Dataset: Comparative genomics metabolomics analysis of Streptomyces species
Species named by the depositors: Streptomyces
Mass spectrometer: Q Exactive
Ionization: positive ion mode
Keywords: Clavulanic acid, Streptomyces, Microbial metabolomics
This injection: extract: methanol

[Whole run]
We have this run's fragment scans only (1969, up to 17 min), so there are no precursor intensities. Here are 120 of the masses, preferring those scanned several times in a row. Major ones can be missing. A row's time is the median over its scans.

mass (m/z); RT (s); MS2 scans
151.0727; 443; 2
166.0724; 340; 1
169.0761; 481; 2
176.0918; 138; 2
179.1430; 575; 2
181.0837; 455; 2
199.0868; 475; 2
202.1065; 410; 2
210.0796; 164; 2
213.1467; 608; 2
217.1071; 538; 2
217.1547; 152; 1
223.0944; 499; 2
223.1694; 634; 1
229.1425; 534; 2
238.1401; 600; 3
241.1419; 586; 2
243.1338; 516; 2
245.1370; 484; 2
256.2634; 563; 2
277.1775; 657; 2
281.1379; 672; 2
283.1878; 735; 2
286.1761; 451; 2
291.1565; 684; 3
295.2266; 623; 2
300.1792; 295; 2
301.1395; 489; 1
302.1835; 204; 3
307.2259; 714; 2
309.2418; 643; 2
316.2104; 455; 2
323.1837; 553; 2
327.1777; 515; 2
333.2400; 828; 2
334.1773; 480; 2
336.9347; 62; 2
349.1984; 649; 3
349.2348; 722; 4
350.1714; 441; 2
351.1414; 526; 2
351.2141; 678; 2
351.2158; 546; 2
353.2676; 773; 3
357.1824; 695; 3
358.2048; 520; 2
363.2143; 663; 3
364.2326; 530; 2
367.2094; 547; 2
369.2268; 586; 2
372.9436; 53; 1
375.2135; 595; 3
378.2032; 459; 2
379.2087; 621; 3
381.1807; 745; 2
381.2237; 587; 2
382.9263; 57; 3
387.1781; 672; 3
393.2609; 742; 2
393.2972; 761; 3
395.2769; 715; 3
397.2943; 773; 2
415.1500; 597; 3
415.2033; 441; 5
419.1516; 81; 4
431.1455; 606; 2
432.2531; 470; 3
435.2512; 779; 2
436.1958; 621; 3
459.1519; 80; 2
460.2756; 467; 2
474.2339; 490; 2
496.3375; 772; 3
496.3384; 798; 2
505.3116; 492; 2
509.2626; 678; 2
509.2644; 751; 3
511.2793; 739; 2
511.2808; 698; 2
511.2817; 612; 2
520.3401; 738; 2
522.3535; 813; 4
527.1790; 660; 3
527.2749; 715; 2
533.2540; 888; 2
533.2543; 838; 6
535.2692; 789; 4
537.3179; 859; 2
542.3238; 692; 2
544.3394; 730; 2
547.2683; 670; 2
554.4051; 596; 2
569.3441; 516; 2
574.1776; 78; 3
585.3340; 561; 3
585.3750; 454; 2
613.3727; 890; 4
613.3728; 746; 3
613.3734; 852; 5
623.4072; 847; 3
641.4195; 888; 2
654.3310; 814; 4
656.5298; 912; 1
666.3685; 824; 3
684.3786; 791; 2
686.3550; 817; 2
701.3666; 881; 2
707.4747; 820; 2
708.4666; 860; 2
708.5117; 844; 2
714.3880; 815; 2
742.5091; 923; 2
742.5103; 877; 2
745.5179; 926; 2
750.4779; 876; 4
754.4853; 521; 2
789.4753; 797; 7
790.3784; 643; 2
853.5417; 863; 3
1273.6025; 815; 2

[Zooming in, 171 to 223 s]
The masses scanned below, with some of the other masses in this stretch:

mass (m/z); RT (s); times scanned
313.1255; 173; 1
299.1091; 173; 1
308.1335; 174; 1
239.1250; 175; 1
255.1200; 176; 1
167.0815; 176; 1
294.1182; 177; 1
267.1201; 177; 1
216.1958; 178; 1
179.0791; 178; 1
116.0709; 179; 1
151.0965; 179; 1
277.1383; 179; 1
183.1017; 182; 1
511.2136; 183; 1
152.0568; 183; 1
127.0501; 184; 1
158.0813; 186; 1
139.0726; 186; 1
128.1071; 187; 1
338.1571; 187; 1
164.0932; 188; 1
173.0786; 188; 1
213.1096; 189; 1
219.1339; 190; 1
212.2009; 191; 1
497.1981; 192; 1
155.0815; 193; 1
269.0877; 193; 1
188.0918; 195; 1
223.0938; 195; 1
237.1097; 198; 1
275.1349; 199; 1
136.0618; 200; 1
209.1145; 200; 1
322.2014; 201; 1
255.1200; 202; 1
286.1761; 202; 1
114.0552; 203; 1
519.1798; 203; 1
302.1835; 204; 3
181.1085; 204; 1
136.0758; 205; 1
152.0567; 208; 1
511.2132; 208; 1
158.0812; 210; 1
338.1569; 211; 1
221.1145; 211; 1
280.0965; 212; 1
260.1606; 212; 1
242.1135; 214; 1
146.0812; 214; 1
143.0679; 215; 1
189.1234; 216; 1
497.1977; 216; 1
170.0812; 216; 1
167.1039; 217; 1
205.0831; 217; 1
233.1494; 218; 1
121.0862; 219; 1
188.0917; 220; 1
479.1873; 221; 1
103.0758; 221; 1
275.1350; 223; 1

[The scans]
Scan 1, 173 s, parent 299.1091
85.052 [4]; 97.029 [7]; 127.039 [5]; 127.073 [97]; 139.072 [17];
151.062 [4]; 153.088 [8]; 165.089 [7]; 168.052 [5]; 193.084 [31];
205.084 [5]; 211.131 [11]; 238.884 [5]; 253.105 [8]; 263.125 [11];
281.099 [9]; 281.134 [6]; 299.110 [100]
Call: Small ions: 127.039 C6H7O3+. Formula: undetermined. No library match.

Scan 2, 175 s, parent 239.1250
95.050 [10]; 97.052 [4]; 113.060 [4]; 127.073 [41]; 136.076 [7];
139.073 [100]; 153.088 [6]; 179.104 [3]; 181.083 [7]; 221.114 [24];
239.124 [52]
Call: Mass differences fit H2O to 221.114. Formula: undetermined. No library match.

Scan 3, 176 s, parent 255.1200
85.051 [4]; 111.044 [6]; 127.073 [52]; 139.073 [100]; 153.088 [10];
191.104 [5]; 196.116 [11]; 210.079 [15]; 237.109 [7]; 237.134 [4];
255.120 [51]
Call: Best ion formula, uncertain: C9H15N6O3+.
Fragment ions: 191.104 C8H11N6+ loss of CH2O2 + H2O; 237.109 C9H13N6O2+ loss of H2O; 255.120 precursor

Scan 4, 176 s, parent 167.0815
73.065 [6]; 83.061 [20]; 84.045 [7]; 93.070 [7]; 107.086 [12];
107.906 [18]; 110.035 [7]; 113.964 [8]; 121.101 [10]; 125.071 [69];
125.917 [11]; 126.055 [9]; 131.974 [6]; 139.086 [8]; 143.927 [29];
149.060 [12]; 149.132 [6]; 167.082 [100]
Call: Best ion formula, uncertain: C8H11N2O2+.

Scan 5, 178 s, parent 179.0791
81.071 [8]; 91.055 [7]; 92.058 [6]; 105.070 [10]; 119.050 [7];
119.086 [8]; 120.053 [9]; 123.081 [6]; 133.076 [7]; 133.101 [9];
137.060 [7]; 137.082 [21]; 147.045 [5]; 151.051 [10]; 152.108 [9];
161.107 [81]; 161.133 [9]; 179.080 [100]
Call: Best ion formula, uncertain: C7H12N2NaO2+. This ion alone may not settle the call.

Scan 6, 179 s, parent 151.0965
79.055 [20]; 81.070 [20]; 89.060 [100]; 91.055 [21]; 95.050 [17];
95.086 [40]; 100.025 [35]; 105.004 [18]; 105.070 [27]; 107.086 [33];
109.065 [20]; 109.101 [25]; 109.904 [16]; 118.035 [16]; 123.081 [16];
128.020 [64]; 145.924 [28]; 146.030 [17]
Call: Tentatively Triethylene glycol, OCCOCCOCCO (C6H14O4, [M+H]+).

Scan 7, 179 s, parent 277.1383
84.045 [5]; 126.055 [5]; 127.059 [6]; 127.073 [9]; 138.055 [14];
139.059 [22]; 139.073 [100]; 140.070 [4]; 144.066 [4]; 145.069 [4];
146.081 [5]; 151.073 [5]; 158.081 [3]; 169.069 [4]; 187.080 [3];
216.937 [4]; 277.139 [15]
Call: The ion at 139.073 would be the monomer if this is a proton-bound dimer. Small ions: 126.055 C6H8NO2+. Formula: undetermined. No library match.

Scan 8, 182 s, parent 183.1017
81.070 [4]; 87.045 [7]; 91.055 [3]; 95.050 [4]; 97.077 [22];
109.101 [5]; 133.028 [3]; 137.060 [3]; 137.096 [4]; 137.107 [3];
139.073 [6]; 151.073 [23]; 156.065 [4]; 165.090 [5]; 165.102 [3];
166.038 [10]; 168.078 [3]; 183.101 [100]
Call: Best ion formula, uncertain: C10H15O3+. A better scan would help confirm this.

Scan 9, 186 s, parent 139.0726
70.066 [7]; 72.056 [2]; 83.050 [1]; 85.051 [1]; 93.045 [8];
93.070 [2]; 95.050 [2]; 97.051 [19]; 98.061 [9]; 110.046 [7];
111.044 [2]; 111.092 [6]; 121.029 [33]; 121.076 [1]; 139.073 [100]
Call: Best ion formula, uncertain: C4H7N6+. Possibly formed in the source.

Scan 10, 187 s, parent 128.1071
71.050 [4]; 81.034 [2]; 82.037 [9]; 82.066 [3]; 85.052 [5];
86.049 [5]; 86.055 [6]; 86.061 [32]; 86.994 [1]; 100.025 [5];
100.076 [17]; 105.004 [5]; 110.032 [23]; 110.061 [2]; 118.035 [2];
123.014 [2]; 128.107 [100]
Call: Best ion formula, uncertain: C7H14NO+.
Fragment ions: 71.050 C4H7O+ loss of C3H7N; 82.066 C5H8N+ loss of C2H6O; 86.061 C4H8NO+ loss of C3H6; 100.076 C5H10NO+ loss of C2H4; 128.107 precursor

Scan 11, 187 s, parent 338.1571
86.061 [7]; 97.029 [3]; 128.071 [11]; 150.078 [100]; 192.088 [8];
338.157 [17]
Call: Likely formula C13H19N7O4 ([M+H]+, ion C13H20N7O4+). Likely class: Purine nucleosides.
Fragment ions: 86.061 C4H8NO+; 128.071 C6H10NO2+; 150.078 C6H8N5+; 192.088 C8H10N5O+; 338.157 precursor

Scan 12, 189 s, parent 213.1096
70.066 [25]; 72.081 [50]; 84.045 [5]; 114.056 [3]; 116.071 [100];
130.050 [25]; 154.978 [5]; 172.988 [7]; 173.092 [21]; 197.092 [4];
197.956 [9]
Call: Likely formula C7H12N6O2 ([M+H]+, ion C7H13N6O2+). A better scan would help confirm this.
Candidates for C7H12N6O2 [M+H]+, with the chance of each: COC(=O)CCNc1nc(N)nc(N)n1 (in silico) 0.10; other 0.90
Fragment ions: 70.066 C4H8N+; 72.081 C4H10N+; 84.045 C4H6NO+

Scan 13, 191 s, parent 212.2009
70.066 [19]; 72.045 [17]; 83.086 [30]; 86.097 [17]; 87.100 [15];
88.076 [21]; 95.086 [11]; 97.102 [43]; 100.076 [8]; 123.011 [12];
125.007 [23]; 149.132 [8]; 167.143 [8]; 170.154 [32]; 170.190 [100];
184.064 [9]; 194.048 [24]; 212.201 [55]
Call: Likely formula C13H25NO ([M+H]+, ion C13H26NO+).
Candidates for C13H25NO [M+H]+, with the chance of each: N-undec-10-enylacetamide, C=CCCCCCCCCCNC(C)=O 0.15; other 0.85
Fragment ions: 70.066 C4H8N+; 72.045 C3H6NO+; 83.086 C6H11+; 86.097 C5H12N+; 88.076 C4H10NO+; 95.086 C7H11+; 97.102 C7H13+; 100.076 C5H10NO+; 149.132 C11H17+; 167.143 C11H19O+ loss of C2H7N; 170.154 C10H20NO+ loss of C3H6; 170.190 C11H24N+ loss of C2H2O; 212.201 precursor

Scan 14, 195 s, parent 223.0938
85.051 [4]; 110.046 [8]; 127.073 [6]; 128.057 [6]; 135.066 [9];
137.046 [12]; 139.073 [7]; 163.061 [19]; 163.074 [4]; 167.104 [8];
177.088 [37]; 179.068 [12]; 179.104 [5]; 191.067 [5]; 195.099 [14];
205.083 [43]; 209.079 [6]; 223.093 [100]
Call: Likely formula C8H10N6O2 ([M+H]+, ion C8H11N6O2+). A better scan would help confirm this.
Candidates for C8H10N6O2 [M+H]+, with the chance of each: 2-[(2-amino-9H-purin-6-yl)amino]propanoic acid, CC(Nc1nc(N)nc2[nH]cnc12)C(=O)O 0.11; other 0.89
Fragment ions: 135.066 C6H7N4+ loss of C2H4N2O2; 137.046 C5H5N4O+ loss of C3H6N2O; 163.061 C7H7N4O+ loss of CH4N2O; 163.074 C6H7N6+ loss of C2H4O2; 167.104 C6H11N6+ loss of C2O2; 177.088 C7H9N6+ loss of CH2O2; 179.068 C6H7N6O+ loss of C2H4O; 179.104 C7H11N6+ loss of CO2; 195.099 C7H11N6O+ loss of CO; 205.083 C8H9N6O+ loss of H2O; 209.079 C7H9N6O2+ loss of CH2; 223.093 precursor

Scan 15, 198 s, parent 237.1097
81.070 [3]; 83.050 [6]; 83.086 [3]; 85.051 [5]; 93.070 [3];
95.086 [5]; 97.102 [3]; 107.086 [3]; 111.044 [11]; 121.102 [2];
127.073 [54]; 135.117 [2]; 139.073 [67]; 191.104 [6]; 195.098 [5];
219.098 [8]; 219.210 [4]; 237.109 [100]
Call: Small ions: 111.044 C6H7O2+, 95.086 C7H11+, 83.050 C5H7O+. Formula candidates: C11H18NaO4+, score 0.21. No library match.

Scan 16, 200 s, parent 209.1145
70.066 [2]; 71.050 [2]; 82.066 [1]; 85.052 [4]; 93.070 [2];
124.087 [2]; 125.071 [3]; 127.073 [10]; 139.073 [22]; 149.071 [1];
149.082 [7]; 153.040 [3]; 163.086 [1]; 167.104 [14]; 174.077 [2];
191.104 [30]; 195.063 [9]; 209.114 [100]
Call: Best ion formula, uncertain: C8H13N6O+.
Fragment ions: 70.066 C4H8N+; 71.050 C4H7O+; 82.066 C5H8N+; 124.087 C6H10N3+ loss of C2H3N3O; 125.071 C6H9N2O+ loss of C2H4N4; 149.082 C7H9N4+ loss of CH4N2O; 167.104 C6H11N6+ loss of C2H2O; 174.077 C8H8N5+ loss of H2O + NH3; 191.104 C8H11N6+ loss of H2O; 209.114 precursor

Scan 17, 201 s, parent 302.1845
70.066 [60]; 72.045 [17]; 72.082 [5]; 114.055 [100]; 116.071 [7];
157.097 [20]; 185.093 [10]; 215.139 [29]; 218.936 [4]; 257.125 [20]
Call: Small ions: 157.097 C7H13N2O2+, 116.071 C5H10NO2+, 114.055 C5H8NO2+. Formula: undetermined. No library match.

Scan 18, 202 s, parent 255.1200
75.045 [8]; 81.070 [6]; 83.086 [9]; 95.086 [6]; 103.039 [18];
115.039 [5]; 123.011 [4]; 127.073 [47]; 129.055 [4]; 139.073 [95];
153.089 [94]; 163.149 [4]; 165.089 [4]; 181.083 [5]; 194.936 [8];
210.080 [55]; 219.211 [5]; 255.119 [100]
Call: Best ion formula, uncertain: C9H15N6O3+.
Fragment ions: 75.045 C3H7O2+; 103.039 C4H7O3+; 115.039 C5H7O3+; 165.089 C6H9N6+ loss of C3H6O3; 181.083 C6H9N6O+ loss of C3H6O2; 255.119 precursor

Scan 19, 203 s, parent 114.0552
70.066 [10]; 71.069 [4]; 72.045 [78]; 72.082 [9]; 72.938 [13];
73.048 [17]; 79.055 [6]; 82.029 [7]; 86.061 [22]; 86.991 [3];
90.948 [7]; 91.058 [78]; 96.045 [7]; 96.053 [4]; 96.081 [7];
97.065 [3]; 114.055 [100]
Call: Likely formula C5H7NO2 ([M+H]+, ion C5H8NO2+).

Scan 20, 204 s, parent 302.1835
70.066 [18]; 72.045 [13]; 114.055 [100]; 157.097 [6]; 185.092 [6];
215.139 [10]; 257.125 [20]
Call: Small ions: 157.097 C7H13N2O2+, 114.055 C5H8NO2+. Formula: undetermined. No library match.

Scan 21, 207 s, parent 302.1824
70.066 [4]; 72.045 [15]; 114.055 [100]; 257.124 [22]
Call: Mass differences fit C2H7N to 257.124. Small ions: 114.055 C5H8NO2+, 72.045 C3H6NO+. Formula: undetermined. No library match.

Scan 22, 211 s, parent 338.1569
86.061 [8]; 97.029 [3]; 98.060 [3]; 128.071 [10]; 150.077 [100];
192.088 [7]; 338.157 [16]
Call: Likely formula C13H19N7O4 ([M+H]+, ion C13H20N7O4+). Likely class: Purine nucleosides.
Fragment ions: 86.061 C4H8NO+; 128.071 C6H10NO2+; 150.077 C6H8N5+; 192.088 C8H10N5O+; 338.157 precursor

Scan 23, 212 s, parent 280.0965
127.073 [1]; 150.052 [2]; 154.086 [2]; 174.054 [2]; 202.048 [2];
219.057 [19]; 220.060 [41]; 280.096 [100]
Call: Reads as calcium adduct ion (CaC11H18N3O3+).

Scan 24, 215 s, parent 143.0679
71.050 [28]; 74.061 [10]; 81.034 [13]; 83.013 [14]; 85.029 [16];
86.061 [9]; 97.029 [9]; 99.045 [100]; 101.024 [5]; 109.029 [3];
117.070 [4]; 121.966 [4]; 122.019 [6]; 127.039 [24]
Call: Small ions: 99.045 C5H7O2+, 97.029 C5H5O2+, 86.061 C4H8NO+, 85.029 C4H5O2+, 83.013 C4H3O2+. Formula: undetermined. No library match.

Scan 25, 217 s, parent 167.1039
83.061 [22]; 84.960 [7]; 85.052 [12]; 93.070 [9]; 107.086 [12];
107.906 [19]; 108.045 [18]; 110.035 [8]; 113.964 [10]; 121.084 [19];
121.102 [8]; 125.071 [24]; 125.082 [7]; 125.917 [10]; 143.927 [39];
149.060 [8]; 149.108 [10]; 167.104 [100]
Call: Best ion formula, uncertain: C6H11N6+.

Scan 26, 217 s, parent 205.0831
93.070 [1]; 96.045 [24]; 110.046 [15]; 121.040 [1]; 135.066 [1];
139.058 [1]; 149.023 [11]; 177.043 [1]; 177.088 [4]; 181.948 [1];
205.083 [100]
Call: Mass differences fit CO to 177.088. Small ions: 96.045 C5H6NO+. Formula: undetermined. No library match.

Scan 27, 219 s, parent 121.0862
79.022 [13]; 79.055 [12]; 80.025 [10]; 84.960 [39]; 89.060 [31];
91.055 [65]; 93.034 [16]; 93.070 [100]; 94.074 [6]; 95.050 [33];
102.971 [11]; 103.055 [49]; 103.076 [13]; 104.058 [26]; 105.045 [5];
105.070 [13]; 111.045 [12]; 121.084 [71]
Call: Best ion formula, uncertain: C5H13O3+. This spectrum alone may not be enough to confirm it.

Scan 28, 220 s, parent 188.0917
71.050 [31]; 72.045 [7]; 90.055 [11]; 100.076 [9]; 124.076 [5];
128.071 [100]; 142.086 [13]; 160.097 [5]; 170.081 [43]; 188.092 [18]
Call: Likely formula C8H13NO4 ([M+H]+, ion C8H14NO4+).
Fragment ions: 71.050 C4H7O+; 72.045 C3H6NO+; 90.055 C3H8NO2+ loss of C5H6O2; 100.076 C5H10NO+ loss of C3H4O3; 124.076 C7H10NO+ loss of CH2O2 + H2O; 128.071 C6H10NO2+ loss of C2H4O2; 142.086 C7H12NO2+ loss of CH2O2; 160.097 C7H14NO3+ loss of CO; 170.081 C8H12NO3+ loss of H2O; 188.092 precursor

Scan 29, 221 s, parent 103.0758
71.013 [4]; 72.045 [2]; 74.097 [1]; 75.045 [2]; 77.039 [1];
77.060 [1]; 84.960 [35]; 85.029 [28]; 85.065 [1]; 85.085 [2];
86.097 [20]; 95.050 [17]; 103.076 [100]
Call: Formula: undetermined. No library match.

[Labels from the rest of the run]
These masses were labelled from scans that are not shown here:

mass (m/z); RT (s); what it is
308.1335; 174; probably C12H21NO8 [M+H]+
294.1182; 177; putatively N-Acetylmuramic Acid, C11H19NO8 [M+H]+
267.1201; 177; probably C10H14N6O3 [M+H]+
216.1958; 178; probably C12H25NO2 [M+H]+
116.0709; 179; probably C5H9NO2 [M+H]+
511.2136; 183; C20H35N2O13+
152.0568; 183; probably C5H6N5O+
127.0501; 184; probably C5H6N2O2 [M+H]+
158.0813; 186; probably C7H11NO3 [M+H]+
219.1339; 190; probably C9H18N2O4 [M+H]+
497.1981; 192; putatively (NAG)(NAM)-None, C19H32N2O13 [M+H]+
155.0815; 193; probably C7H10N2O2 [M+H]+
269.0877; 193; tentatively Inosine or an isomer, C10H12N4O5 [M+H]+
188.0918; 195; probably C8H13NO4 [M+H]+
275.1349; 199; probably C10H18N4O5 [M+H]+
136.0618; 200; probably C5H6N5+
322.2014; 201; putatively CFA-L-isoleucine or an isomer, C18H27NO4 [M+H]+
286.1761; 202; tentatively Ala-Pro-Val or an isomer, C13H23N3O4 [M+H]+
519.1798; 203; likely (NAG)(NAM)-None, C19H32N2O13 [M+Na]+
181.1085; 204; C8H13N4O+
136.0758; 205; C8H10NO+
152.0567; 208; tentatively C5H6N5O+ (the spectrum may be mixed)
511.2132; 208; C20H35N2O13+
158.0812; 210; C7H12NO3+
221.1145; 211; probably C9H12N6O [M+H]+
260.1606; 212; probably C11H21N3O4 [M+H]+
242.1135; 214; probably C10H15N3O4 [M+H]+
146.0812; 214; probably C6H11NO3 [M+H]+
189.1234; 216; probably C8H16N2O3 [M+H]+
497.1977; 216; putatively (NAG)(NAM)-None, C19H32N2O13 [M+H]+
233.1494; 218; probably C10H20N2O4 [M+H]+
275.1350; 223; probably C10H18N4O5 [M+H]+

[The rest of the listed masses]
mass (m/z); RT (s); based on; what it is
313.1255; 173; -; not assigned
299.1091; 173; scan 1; not assigned
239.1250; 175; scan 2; not assigned
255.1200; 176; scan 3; tentatively C9H15N6O3+
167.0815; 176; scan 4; tentatively C8H11N2O2+
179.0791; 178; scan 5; tentatively C7H12N2NaO2+
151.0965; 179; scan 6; tentatively Triethylene glycol, C6H14O4 [M+H]+, usually a lab contaminant
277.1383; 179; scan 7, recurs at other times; not assigned (perhaps background, or a peak's tail)
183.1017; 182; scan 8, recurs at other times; tentatively C10H15O3+ (perhaps background, or a peak's tail)
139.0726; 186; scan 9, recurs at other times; tentatively C4H7N6+ (perhaps background, or a peak's tail)
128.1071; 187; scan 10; tentatively C7H14NO+
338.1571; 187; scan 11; probably C13H19N7O4 [M+H]+
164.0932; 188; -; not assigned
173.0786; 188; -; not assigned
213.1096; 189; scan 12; probably C7H12N6O2 [M+H]+
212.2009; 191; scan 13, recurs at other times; probably C13H25NO [M+H]+ (perhaps background, or a peak's tail)
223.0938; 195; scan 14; probably C8H10N6O2 [M+H]+
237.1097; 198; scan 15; not assigned
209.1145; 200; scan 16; tentatively C8H13N6O+
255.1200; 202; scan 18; tentatively C9H15N6O3+
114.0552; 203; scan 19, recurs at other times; probably C5H7NO2 [M+H]+ (perhaps background, or a peak's tail)
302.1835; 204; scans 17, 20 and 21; not assigned
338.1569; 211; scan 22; probably C13H19N7O4 [M+H]+
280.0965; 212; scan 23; probably a calcium adduct ion
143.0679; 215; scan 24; not assigned
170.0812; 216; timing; probably [M+H-H2O]+ of the molecule that gives 188.0917 (C8H13NO4)
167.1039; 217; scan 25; tentatively C6H11N6+
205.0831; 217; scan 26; not assigned
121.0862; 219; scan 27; tentatively C5H13O3+
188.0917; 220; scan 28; probably C8H13NO4 [M+H]+
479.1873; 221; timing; probably [M+H-H2O]+ of the molecule that gives 497.1977 (putatively (NAG)(NAM)-None)
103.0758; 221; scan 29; not assigned

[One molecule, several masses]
- At 216 s, 2 masses probably come from one molecule, putatively (NAG)(NAM)-None (C19H32N2O13): 497.1977 [M+H]+ and 479.1873 [M+H-H2O]+.
- At 220 s, 2 masses probably come from one molecule, C8H13NO4: 188.0917 [M+H]+ and 170.0812 [M+H-H2O]+.